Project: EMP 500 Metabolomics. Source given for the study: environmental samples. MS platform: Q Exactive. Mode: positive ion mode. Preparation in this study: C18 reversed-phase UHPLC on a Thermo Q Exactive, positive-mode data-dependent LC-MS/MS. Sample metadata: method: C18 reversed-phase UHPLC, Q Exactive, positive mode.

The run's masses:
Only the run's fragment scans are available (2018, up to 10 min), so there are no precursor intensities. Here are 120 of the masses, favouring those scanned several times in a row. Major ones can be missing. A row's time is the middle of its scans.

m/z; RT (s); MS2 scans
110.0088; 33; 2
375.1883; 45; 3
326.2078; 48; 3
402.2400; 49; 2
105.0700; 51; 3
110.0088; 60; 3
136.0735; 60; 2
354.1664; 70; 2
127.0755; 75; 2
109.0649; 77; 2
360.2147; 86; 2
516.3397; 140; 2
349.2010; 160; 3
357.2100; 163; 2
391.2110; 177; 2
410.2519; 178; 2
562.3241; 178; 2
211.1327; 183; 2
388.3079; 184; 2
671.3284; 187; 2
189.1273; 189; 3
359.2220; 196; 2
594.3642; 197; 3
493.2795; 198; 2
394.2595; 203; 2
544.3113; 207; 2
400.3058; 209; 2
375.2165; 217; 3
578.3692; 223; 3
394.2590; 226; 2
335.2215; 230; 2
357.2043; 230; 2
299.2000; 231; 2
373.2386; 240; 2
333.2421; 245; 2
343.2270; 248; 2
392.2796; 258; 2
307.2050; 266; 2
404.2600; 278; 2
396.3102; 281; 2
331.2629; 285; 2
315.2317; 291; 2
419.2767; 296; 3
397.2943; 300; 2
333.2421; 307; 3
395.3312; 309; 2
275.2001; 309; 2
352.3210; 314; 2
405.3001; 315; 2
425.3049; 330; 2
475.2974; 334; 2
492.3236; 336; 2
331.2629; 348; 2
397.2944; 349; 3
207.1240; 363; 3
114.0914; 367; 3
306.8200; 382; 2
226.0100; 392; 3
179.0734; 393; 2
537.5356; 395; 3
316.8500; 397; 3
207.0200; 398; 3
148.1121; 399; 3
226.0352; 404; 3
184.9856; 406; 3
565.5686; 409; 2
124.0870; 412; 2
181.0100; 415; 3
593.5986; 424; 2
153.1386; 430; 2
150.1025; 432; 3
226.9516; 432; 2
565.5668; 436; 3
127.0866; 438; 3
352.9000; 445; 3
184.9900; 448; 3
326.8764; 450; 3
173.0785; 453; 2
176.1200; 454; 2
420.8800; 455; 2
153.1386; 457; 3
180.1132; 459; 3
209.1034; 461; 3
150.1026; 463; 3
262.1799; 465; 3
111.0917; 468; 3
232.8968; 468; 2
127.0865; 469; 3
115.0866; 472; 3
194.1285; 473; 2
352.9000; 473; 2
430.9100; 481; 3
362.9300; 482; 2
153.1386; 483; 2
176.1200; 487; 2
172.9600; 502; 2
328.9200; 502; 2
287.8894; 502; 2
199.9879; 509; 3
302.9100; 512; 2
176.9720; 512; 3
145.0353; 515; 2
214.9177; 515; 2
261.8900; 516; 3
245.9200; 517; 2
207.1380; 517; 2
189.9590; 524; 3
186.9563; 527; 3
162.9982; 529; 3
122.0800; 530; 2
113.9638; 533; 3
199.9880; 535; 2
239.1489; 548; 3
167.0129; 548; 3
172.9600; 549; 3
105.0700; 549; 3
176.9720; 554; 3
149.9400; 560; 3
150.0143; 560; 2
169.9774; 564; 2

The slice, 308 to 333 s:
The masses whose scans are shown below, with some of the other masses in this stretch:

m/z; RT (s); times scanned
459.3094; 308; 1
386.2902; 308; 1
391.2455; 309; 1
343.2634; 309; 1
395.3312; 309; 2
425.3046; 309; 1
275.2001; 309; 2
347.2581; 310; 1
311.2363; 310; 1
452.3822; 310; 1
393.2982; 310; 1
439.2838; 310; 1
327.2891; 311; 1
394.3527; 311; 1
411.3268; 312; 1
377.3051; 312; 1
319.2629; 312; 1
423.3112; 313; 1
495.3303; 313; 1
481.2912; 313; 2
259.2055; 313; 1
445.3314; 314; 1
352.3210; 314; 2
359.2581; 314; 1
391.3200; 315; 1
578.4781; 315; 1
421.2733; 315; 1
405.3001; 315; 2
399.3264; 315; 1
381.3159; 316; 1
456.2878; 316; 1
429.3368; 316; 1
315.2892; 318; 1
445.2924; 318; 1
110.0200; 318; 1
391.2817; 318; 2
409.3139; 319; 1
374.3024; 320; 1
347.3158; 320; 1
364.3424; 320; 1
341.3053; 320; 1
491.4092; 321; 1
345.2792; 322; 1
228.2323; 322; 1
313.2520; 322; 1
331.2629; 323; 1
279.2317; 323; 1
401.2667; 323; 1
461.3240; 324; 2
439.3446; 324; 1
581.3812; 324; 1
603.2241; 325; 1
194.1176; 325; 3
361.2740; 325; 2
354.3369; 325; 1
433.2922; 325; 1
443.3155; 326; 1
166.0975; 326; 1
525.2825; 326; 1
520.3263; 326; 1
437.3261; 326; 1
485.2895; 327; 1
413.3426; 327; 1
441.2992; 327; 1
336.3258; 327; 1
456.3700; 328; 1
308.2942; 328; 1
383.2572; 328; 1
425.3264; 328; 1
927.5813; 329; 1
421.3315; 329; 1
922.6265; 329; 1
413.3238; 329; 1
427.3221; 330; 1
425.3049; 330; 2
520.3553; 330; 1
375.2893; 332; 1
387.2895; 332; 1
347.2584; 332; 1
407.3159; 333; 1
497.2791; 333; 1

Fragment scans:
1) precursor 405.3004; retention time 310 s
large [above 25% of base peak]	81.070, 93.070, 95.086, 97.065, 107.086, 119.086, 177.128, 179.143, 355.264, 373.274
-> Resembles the [M+H-H2O]+ spectrum of Methyl Deoxycholate (COC(=O)CCC(C)C1CCC2C3CCC4CC(O)CCC4(C)C3CC(O)C12C, m/z 389.3050); the precursor differs by +O. Ion formula C25H41O4+. The link is tentative.
Assigned peaks:
373.274 C24H37O3+
355.264 C24H35O2+
179.143 C12H19O+
177.128 C12H17O+
119.086 C9H11+
107.086 C8H11+
97.065 C6H9O+
95.086 C7H11+
93.070 C7H9+
81.070 C6H9+

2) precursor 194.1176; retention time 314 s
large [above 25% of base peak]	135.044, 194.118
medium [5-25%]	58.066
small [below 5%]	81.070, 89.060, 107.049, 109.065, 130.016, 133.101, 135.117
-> Ion formula C11H16NO2+; adduct and structure open.
Assigned peaks:
194.118 precursor
135.117 C10H15+
135.044 C8H7O2+
109.065 C7H9O+
81.070 C6H9+
58.066 C3H8N+

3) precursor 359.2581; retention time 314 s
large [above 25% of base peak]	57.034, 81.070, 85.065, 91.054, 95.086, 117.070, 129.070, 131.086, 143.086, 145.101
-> A weak lead: FA 22:6;O methyl ester, C23H34O3, [M+H]+.
Assigned peaks:
143.086 C11H11+
129.070 C10H9+
117.070 C9H9+
95.086 C7H11+
91.054 C7H7+
85.065 C5H9O+
81.070 C6H9+
57.034 C3H5O+

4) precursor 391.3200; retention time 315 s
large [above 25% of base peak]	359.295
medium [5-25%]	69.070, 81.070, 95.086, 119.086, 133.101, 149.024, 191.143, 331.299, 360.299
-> Ion formula C25H43O3+; adduct and structure open.
Assigned peaks:
359.295 C24H39O2+
331.299 C23H39O+
191.143 C13H19O+
119.086 C9H11+
95.086 C7H11+
81.070 C6H9+
69.070 C5H9+

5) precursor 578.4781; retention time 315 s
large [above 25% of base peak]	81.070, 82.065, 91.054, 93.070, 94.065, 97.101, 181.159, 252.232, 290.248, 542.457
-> Tentative composition C35H64NO5+.
Assigned peaks:
542.457 C35H60NO3+
290.248 C19H32NO+
252.232 C16H30NO+
181.159 C12H21O+
97.101 C7H13+
94.065 C6H8N+
93.070 C7H9+
91.054 C7H7+
82.065 C5H8N+
81.070 C6H9+

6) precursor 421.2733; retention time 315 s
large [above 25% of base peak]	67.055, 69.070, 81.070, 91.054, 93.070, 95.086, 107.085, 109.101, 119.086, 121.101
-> Tentative composition C28H37O3+.
Assigned peaks:
119.086 C9H11+
109.101 C8H13+
107.085 C8H11+
95.086 C7H11+
93.070 C7H9+
91.054 C7H7+
81.070 C6H9+
69.070 C5H9+
67.055 C5H7+

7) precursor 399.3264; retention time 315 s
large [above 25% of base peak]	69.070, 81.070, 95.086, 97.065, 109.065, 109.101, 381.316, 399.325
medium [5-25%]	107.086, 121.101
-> Ion C27H43O2+, likely [M+H]+ of C27H42O2; structure open. Class: Steroids and steroid derivatives.
Candidates for C27H42O2 [M+H]+, with the chance of each:
3-oxocholest-4-en-26-al, CC(C=O)CCCC(C)C1CCC2C3CCC4=CC(=O)CCC4(C)C3CCC12C: 13%
Cholest-4-ene-3,24-dione, CC(C)C(=O)CCC(C)C1CCC2C3CCC4=CC(=O)CCC4(C)C3CCC12C: 7%
C=CC(C)(C)C(O)C(C)C1CCC2C3CCC4=CC(=O)CCC4(C)C3CCC12C: 4%
C=CC(C)CC(O)C(C)C1CCC2C3CCC4=CC(=O)CCC4(C)C3CCC12C: 4%
not listed: 72%
Assigned peaks:
399.325 precursor
381.316 C27H41O+
109.101 C8H13+
109.065 C7H9O+
107.086 C8H11+
97.065 C6H9O+
95.086 C7H11+
81.070 C6H9+
69.070 C5H9+

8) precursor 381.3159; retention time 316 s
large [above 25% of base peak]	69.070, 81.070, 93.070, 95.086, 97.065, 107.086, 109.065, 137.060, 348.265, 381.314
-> Appears at about the same time as scan 7, and together they fit one molecule, C27H42O2, as [M+H]+ there and [M+H-H2O]+ here. So this ion is probably C27H41O+.
Candidates for C27H44O3 [M+H-2H2O]+, with the chance of each:
Paricalcitol, CC(C=CC(C)C(C)(C)O)C1CCC2C(=CC=C3CC(O)CC(O)C3)CCCC21C: 10%
C=C1CCC(O)C(O)C1=CC=C1CCCC2(C)C1CCC2C(C)CCCC(C)(C)O: 5%
CC(C=CCCC(C)(C)O)C1CCC2C(=CC=C3CC(O)CC(O)C3)CCCC21C: 4%
Secalciferol, C=C1CCC(O)CC1=CC=C1CCCC2(C)C1CCC2C(C)CCC(O)C(C)(C)O: 3%
not listed: 78%
Assigned peaks:
381.314 precursor
109.065 C7H9O+
107.086 C8H11+
97.065 C6H9O+
95.086 C7H11+
93.070 C7H9+
81.070 C6H9+
69.070 C5H9+

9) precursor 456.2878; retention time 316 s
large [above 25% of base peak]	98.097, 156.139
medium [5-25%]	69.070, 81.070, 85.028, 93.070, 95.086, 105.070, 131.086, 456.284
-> By mass alone: 105.070 C8H9+, 98.097 C6H12N+, 95.086 C7H11+, 93.070 C7H9+, 85.028 C4H5O2+, 81.070 C6H9+, 69.070 C5H9+. No formula scored well. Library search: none.

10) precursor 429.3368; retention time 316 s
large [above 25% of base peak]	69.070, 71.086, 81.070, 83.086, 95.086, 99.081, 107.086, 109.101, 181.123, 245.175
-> Ion C28H45O3+, likely [M+H]+ of C28H44O3; structure open. This scan alone may not settle the call.
Candidates for C28H44O3 [M+H]+, with the chance of each:
Ergosterol peroxide, CC(C)C(C)C=CC(C)C1CCC2C1(C)CCC1C23C=CC2(CC(O)CCC12C)OO3: 45%
CC(C)C(C)C=CC(C)C1CCC2C3C4=CC5(CC(O)CCC5(C)C3CCC12C)OO4: 11%
3beta,5alpha-dihydroxyergosta-7,22-dien-6-one, CC(C)C(C)C=CC(C)C1CCC2C3=CC(=O)C4(O)CC(O)CCC4(C)C3CCC21C: 8%
Sarocladione, CC1=CCCC2(C)C(CCC2C(C)C=CC(C)C(C)C)C(=O)C2CC(=O)CC(CC1)O2: 5%
CC(C)C(C)C=CC(C)C1CCC2(C)C1CCC1C3(C)CCC(O)CC34C=CC12OO4: 3%
not listed: 28%
Assigned peaks:
181.123 C11H17O2+
109.101 C8H13+
107.086 C8H11+
99.081 C6H11O+
95.086 C7H11+
83.086 C6H11+
81.070 C6H9+
71.086 C5H11+
69.070 C5H9+

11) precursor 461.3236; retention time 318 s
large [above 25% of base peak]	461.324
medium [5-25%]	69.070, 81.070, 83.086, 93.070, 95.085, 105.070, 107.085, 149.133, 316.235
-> Tentative composition C26H46NaO5+. This ion alone may not settle the call.
Assigned peaks:
461.324 precursor
149.133 C11H17+
107.085 C8H11+
105.070 C8H9+
95.085 C7H11+
93.070 C7H9+
83.086 C6H11+
81.070 C6H9+
69.070 C5H9+

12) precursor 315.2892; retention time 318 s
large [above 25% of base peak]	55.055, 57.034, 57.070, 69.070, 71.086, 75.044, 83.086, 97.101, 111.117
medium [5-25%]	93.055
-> Probably MG O-16:1, C19H38O3, as [M+H]+.
Assigned peaks:
111.117 C8H15+
97.101 C7H13+
93.055 C3H9O3+
83.086 C6H11+
75.044 C3H7O2+
71.086 C5H11+
69.070 C5H9+
57.070 C4H9+
57.034 C3H5O+
55.055 C4H7+

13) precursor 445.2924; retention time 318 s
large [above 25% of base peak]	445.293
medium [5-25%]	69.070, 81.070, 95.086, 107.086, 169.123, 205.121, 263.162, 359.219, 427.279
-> By mass alone: 107.086 C8H11+, 95.086 C7H11+, 81.070 C6H9+, 69.070 C5H9+. Ranked ion formulas (unconfirmed): C22H41N2O7+, score 0.33. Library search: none.

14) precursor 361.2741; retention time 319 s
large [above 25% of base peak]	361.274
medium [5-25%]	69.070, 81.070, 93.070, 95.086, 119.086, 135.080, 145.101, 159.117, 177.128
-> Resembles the [M+H]+ spectrum of FA 18:4 ethyl ester (m/z 305.2475); the precursor differs by +C3H4O. Formula C23H36O3, [M+H]+. The formula is firmer than the structure.
Assigned peaks:
361.274 precursor
177.128 C12H17O+
159.117 C12H15+
135.080 C9H11O+
119.086 C9H11+
95.086 C7H11+
93.070 C7H9+
81.070 C6H9+
69.070 C5H9+

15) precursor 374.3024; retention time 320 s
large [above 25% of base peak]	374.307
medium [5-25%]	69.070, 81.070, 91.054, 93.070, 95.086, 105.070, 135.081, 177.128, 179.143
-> By mass alone: 105.070 C8H9+, 95.086 C7H11+, 93.070 C7H9+, 91.054 C7H7+, 81.070 C6H9+, 69.070 C5H9+. No formula scored well. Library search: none.

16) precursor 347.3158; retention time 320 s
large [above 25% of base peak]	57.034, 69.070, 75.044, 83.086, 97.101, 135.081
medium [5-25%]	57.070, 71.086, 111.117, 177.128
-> Ion C20H43O4+, likely [M+H]+ of C20H42O4; structure open.
Candidates for C20H42O4 [M+H]+, with the chance of each:
3-(2-hydroxyheptadecoxy)propane-1,2-diol, CCCCCCCCCCCCCCCC(O)COCC(O)CO: 5%
1-O-(2R-methoxy-hexadecyl)-glycerol, CCCCCCCCCCCCCCC(COCC(O)CO)OC: 5%
not listed: 90%
Assigned peaks:
111.117 C8H15+
97.101 C7H13+
83.086 C6H11+
75.044 C3H7O2+
71.086 C5H11+
69.070 C5H9+
57.070 C4H9+
57.034 C3H5O+

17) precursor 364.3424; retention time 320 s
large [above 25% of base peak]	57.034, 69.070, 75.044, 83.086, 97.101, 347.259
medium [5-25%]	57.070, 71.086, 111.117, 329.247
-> Elutes with scan 16, and together they fit one molecule, C20H42O4, as [M+H]+ there and [M+NH4]+ here. That would make the ion C20H46NO4+.
Candidates for C20H42O4 [M+NH4]+, with the chance of each:
1-O-(2R-methoxy-hexadecyl)-glycerol, CCCCCCCCCCCCCCC(COCC(O)CO)OC: 52%
3-(1-methoxyhexadecoxy)propane-1,2-diol, CCCCCCCCCCCCCCCC(OC)OCC(O)CO: 6%
not listed: 42%
Assigned peaks:
111.117 C8H15+
97.101 C7H13+
83.086 C6H11+
75.044 C3H7O2+
71.086 C5H11+
69.070 C5H9+
57.070 C4H9+
57.034 C3H5O+

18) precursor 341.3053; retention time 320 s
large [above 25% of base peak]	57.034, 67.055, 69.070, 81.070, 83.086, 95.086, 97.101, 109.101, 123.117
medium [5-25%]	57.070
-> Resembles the [M+H-H2O]+ spectrum of MG 12:0 (m/z 257.2111); the precursor differs by +C6H12. Ion formula C21H41O3+. Treat the relationship as a lead only.
Assigned peaks:
123.117 C9H15+
109.101 C8H13+
97.101 C7H13+
95.086 C7H11+
83.086 C6H11+
81.070 C6H9+
69.070 C5H9+
67.055 C5H7+
57.070 C4H9+
57.034 C3H5O+

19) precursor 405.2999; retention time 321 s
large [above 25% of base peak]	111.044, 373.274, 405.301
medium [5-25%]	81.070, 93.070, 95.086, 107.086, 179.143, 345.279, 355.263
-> Ion formula C25H41O4+; adduct and structure open.
Assigned peaks:
405.301 precursor
373.274 C24H37O3+
355.263 C24H35O2+
345.279 C23H37O2+
179.143 C12H19O+
111.044 C6H7O2+
107.086 C8H11+
95.086 C7H11+
93.070 C7H9+
81.070 C6H9+

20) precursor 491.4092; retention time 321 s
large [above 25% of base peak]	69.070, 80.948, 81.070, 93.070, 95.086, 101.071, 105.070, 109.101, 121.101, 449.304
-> Tentative composition C31H55O4+.
Assigned peaks:
109.101 C8H13+
105.070 C8H9+
95.086 C7H11+
93.070 C7H9+
81.070 C6H9+
69.070 C5H9+

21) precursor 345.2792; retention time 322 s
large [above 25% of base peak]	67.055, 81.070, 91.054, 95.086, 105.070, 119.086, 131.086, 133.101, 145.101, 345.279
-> A weak lead: FA 22:4;O methyl ester, C23H38O3, [M+H-H2O]+.
Assigned peaks:
345.279 precursor
119.086 C9H11+
105.070 C8H9+
95.086 C7H11+
91.054 C7H7+
81.070 C6H9+
67.055 C5H7+

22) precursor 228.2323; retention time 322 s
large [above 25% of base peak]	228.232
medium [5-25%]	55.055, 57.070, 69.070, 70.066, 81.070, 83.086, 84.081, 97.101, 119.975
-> Ion C14H30NO+, likely [M+H]+ of C14H29NO; structure open.
Assigned peaks:
228.232 precursor
97.101 C7H13+
84.081 C5H10N+
83.086 C6H11+
81.070 C6H9+
70.066 C4H8N+
69.070 C5H9+
57.070 C4H9+
55.055 C4H7+

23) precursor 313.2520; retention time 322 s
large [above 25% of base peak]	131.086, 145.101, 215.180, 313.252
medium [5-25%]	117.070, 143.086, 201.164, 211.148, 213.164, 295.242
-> Ion formula C22H33O+; adduct and structure open.
Assigned peaks:
313.252 precursor
295.242 C22H31+
215.180 C16H23+
213.164 C16H21+
211.148 C16H19+
201.164 C15H21+
143.086 C11H11+
117.070 C9H9+

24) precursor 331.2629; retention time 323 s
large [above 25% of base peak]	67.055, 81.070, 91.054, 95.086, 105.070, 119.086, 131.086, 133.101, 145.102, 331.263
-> Ion C22H35O2+, likely [M+H]+ of C22H34O2; structure open.
Assigned peaks:
331.263 precursor
119.086 C9H11+
105.070 C8H9+
95.086 C7H11+
91.054 C7H7+
81.070 C6H9+
67.055 C5H7+

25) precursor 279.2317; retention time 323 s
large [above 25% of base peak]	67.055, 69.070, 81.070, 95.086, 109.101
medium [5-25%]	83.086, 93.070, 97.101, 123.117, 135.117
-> Ion formula C18H31O2+; adduct and structure open. Class: Fatty Acyls.
Assigned peaks:
135.117 C10H15+
123.117 C9H15+
109.101 C8H13+
97.101 C7H13+
95.086 C7H11+
93.070 C7H9+
83.086 C6H11+
81.070 C6H9+
69.070 C5H9+
67.055 C5H7+

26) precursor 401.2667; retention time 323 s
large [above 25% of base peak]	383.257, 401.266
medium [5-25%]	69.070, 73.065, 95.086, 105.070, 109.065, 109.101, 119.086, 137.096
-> Tentative composition C25H37O4+. This scan alone may not settle the call.
Assigned peaks:
401.266 precursor
383.257 C25H35O3+
137.096 C9H13O+
119.086 C9H11+
109.101 C8H13+
109.065 C7H9O+
105.070 C8H9+
95.086 C7H11+
73.065 C4H9O+
69.070 C5H9+

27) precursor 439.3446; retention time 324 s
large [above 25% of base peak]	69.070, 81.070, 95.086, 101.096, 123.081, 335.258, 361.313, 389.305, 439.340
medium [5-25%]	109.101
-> By mass alone: 123.081 C8H11O+, 109.101 C8H13+, 95.086 C7H11+, 81.070 C6H9+, 69.070 C5H9+. No formula scored well. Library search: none.

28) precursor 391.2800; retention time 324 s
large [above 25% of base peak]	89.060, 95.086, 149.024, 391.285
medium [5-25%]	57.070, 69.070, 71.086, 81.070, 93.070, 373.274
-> By mass alone: 95.086 C7H11+, 93.070 C7H9+, 89.060 C4H9O2+, 81.070 C6H9+, 71.086 C5H11+, 69.070 C5H9+, 57.070 C4H9+. No formula scored well. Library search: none.

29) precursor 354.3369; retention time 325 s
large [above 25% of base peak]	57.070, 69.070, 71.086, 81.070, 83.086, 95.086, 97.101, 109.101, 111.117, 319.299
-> Ion formula C22H44NO2+; adduct and structure open.
Assigned peaks:
319.299 C22H39O+
111.117 C8H15+
109.101 C8H13+
97.101 C7H13+
95.086 C7H11+
83.086 C6H11+
81.070 C6H9+
71.086 C5H11+
69.070 C5H9+
57.070 C4H9+

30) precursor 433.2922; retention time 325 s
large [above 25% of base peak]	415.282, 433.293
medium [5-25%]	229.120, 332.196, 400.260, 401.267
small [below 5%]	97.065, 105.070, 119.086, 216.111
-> Tentative composition C24H42NaO5+.
Assigned peaks:
433.293 precursor
415.282 C24H40NaO4+
401.267 C23H38NaO4+
332.196 C18H29NaO4+•
229.120 C13H18NaO2+
119.086 C9H11+
105.070 C8H9+
97.065 C6H9O+

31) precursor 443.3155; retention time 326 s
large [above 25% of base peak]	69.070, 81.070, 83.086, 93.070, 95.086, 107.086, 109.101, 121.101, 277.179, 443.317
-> Tentative composition C28H43O4+.
Assigned peaks:
443.317 precursor
277.179 C17H25O3+
109.101 C8H13+
107.086 C8H11+
95.086 C7H11+
93.070 C7H9+
83.086 C6H11+
81.070 C6H9+
69.070 C5H9+

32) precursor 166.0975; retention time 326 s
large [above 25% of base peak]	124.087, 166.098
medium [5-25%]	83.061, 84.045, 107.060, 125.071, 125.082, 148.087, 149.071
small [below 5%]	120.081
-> Ion C8H12N3O+, likely [M+H]+ of C8H11N3O; structure open.
Candidates for C8H11N3O [M+H]+, with the chance of each:
N-(2,5-dimethylpyrimidin-4-yl)acetamide, CC(=O)Nc1nc(C)ncc1C (in silico): 9%
CC(=O)Nc1cnc(C)nc1C (in silico): 4%
CC(=O)Nc1nc(C)cnc1C (in silico): 4%
not listed: 83%
Assigned peaks:
166.098 precursor
149.071 C8H9N2O+
148.087 C8H10N3+
125.071 C6H9N2O+
124.087 C6H10N3+
107.060 C6H7N2+
84.045 C4H6NO+
83.061 C4H7N2+

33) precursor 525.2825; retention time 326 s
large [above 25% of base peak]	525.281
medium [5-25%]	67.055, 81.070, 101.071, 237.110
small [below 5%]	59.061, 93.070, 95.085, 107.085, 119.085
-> Tentative composition C29H42NaO7+. This ion alone may not settle the call.
Assigned peaks:
525.281 precursor
237.110 C11H18NaO4+
119.085 C9H11+
107.085 C8H11+
95.085 C7H11+
93.070 C7H9+
81.070 C6H9+
67.055 C5H7+

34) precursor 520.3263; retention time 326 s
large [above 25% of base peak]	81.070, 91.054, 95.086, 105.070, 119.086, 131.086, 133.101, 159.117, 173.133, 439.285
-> Tentative composition C29H46NO7+.
Assigned peaks:
439.285 C28H39O4+
173.133 C13H17+
159.117 C12H15+
119.086 C9H11+
105.070 C8H9+
95.086 C7H11+
91.054 C7H7+
81.070 C6H9+

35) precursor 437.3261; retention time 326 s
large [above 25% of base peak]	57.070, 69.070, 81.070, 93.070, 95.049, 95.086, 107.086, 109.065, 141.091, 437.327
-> Tentative composition C26H45O5+.
Candidates for C26H44O5 [M+H]+, with the chance of each:
Xestin A, CC=CC=CCCCCCCCCCCCCCC1(OC)C=CC(CC(=O)OC)OO1: 15%
not listed: 85%
Assigned peaks:
437.327 precursor
141.091 C8H13O2+
109.065 C7H9O+
107.086 C8H11+
95.086 C7H11+
95.049 C6H7O+
93.070 C7H9+
81.070 C6H9+
69.070 C5H9+
57.070 C4H9+

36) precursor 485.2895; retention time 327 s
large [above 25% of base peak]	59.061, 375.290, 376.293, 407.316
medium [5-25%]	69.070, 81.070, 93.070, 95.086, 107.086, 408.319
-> Tentative composition C29H41O6+.

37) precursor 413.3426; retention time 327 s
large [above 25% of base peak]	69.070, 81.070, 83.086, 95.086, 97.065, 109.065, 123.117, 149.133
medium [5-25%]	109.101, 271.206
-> Ion formula C28H45O2+; adduct and structure open. Class: Steroids and steroid derivatives.
Assigned peaks:
271.206 C19H27O+
149.133 C11H17+
123.117 C9H15+
109.101 C8H13+
109.065 C7H9O+
97.065 C6H9O+
95.086 C7H11+
83.086 C6H11+
81.070 C6H9+
69.070 C5H9+

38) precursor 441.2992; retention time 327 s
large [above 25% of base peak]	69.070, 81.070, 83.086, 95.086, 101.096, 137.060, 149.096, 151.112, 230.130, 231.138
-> Ion C28H41O4+, likely [M+H]+ of C28H40O4; structure open.
Assigned peaks:
231.138 C15H19O2+
230.130 C15H18O2+•
151.112 C10H15O+
149.096 C10H13O+
137.060 C8H9O2+
101.096 C6H13O+
95.086 C7H11+
83.086 C6H11+
81.070 C6H9+
69.070 C5H9+

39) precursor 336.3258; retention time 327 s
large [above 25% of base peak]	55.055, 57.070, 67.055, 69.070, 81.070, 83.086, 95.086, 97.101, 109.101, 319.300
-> A weak lead: FA 22:2 amide, C22H41NO, [M+H]+.
Assigned peaks:
319.300 C22H39O+
109.101 C8H13+
97.101 C7H13+
95.086 C7H11+
83.086 C6H11+
81.070 C6H9+
69.070 C5H9+
67.055 C5H7+
57.070 C4H9+
55.055 C4H7+

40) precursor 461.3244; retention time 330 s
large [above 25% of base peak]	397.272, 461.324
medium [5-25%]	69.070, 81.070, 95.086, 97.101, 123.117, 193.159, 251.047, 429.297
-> Tentative composition C28H45O5+. This ion alone may not settle the call.
Assigned peaks:
461.324 precursor
397.272 C26H37O3+
193.159 C13H21O+
123.117 C9H15+
97.101 C7H13+
95.086 C7H11+
81.070 C6H9+
69.070 C5H9+

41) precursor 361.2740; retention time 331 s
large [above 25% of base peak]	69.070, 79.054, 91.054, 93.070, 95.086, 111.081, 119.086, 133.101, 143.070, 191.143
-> Ion formula C23H37O3+; adduct and structure open.
Assigned peaks:
191.143 C13H19O+
143.070 C7H11O3+
119.086 C9H11+
111.081 C7H11O+
95.086 C7H11+
93.070 C7H9+
91.054 C7H7+
79.054 C6H7+
69.070 C5H9+

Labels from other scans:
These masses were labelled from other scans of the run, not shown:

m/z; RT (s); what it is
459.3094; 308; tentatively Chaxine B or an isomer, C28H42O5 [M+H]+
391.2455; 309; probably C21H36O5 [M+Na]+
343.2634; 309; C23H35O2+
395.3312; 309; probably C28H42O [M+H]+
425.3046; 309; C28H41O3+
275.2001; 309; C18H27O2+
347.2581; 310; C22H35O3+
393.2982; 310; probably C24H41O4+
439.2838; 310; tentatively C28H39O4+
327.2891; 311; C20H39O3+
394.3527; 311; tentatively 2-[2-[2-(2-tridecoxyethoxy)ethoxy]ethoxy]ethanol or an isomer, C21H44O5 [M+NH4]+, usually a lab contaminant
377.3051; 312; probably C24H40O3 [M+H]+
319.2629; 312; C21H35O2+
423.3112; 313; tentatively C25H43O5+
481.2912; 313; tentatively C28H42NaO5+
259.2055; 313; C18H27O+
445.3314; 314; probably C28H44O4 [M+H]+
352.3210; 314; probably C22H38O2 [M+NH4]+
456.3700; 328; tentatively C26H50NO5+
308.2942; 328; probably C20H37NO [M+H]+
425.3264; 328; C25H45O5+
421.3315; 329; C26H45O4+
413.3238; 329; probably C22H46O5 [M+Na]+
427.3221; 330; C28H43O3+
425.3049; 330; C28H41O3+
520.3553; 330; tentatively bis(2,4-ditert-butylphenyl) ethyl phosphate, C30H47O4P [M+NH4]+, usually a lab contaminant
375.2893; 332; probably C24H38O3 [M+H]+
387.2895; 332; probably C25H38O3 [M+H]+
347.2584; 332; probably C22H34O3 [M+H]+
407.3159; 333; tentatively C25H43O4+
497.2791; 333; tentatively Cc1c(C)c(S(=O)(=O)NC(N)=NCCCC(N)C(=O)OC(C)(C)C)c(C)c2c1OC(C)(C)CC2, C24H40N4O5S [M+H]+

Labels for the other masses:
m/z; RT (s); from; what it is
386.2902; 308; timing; probably [M+NH4]+ of the molecule that gives 391.2455 (C21H36O5)
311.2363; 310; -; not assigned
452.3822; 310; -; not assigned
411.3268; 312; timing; probably [M+H-H2O]+ of the molecule that gives 429.3368 (C28H44O3)
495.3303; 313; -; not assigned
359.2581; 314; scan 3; tentatively FA 22:6;O methyl ester, C23H34O3 [M+H]+
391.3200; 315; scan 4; C25H43O3+
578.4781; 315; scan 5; tentatively C35H64NO5+
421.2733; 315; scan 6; tentatively C28H37O3+
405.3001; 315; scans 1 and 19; C25H41O4+
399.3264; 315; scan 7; probably C27H42O2 [M+H]+
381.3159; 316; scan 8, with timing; probably [M+H-H2O]+ of the molecule that gives 399.3264 (C27H42O2)
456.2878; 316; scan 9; not assigned
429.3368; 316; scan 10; probably C28H44O3 [M+H]+
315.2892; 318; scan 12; likely MG O-16:1, C19H38O3 [M+H]+
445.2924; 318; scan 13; not assigned
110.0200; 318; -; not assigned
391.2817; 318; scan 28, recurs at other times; not assigned (perhaps background, or a peak's tail)
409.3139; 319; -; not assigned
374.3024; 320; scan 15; not assigned
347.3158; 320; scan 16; probably C20H42O4 [M+H]+
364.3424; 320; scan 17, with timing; probably [M+NH4]+ of the molecule that gives 347.3158 (C20H42O4)
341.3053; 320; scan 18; C21H41O3+
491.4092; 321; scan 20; tentatively C31H55O4+
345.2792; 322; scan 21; tentatively FA 22:4;O methyl ester, C23H38O3 [M+H-H2O]+
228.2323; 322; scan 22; probably C14H29NO [M+H]+
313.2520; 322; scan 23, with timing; probably [M+H-H2O]+ of the molecule that gives 331.2629 (C22H34O2)
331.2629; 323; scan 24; probably C22H34O2 [M+H]+
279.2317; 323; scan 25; C18H31O2+
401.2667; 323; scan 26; tentatively C25H37O4+
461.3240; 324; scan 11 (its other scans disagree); tentatively C26H46NaO5+
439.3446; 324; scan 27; not assigned
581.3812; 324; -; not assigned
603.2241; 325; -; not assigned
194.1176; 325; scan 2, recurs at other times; C11H16NO2+ (perhaps background, or a peak's tail)
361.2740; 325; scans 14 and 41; probably C23H36O3 [M+H]+
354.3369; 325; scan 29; C22H44NO2+
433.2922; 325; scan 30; tentatively C24H42NaO5+
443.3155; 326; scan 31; tentatively C28H43O4+
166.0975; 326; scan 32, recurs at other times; probably C8H11N3O [M+H]+ (perhaps background, or a peak's tail)
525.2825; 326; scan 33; tentatively C29H42NaO7+
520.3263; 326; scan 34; tentatively C29H46NO7+
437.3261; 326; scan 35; tentatively C26H45O5+
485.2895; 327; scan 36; tentatively C29H41O6+
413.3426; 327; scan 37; C28H45O2+
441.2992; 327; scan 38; probably C28H40O4 [M+H]+
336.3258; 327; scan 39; tentatively FA 22:2 amide, C22H41NO [M+H]+, usually a lab contaminant
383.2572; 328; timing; probably [M+Na]+ of the molecule that gives 361.2740 (C23H36O3)
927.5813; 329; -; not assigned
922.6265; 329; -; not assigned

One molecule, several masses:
- At 309 s, 2 masses probably come from one molecule, C21H36O5: 391.2455 [M+Na]+ and 386.2902 [M+NH4]+.
- At 315 s, 2 masses probably come from one molecule, C27H42O2: 399.3264 [M+H]+ and 381.3159 [M+H-H2O]+.
- At 316 s, 2 masses probably come from one molecule, C28H44O3: 429.3368 [M+H]+ and 411.3268 [M+H-H2O]+.
- At 320 s, 2 masses probably come from one molecule, C20H42O4: 347.3158 [M+H]+ and 364.3424 [M+NH4]+.
- At 323 s, 2 masses probably come from one molecule, C22H34O2: 331.2629 [M+H]+ and 313.2520 [M+H-H2O]+.
- At 325 s, 2 masses probably come from one molecule, C23H36O3: 361.2740 [M+H]+ and 383.2572 [M+Na]+.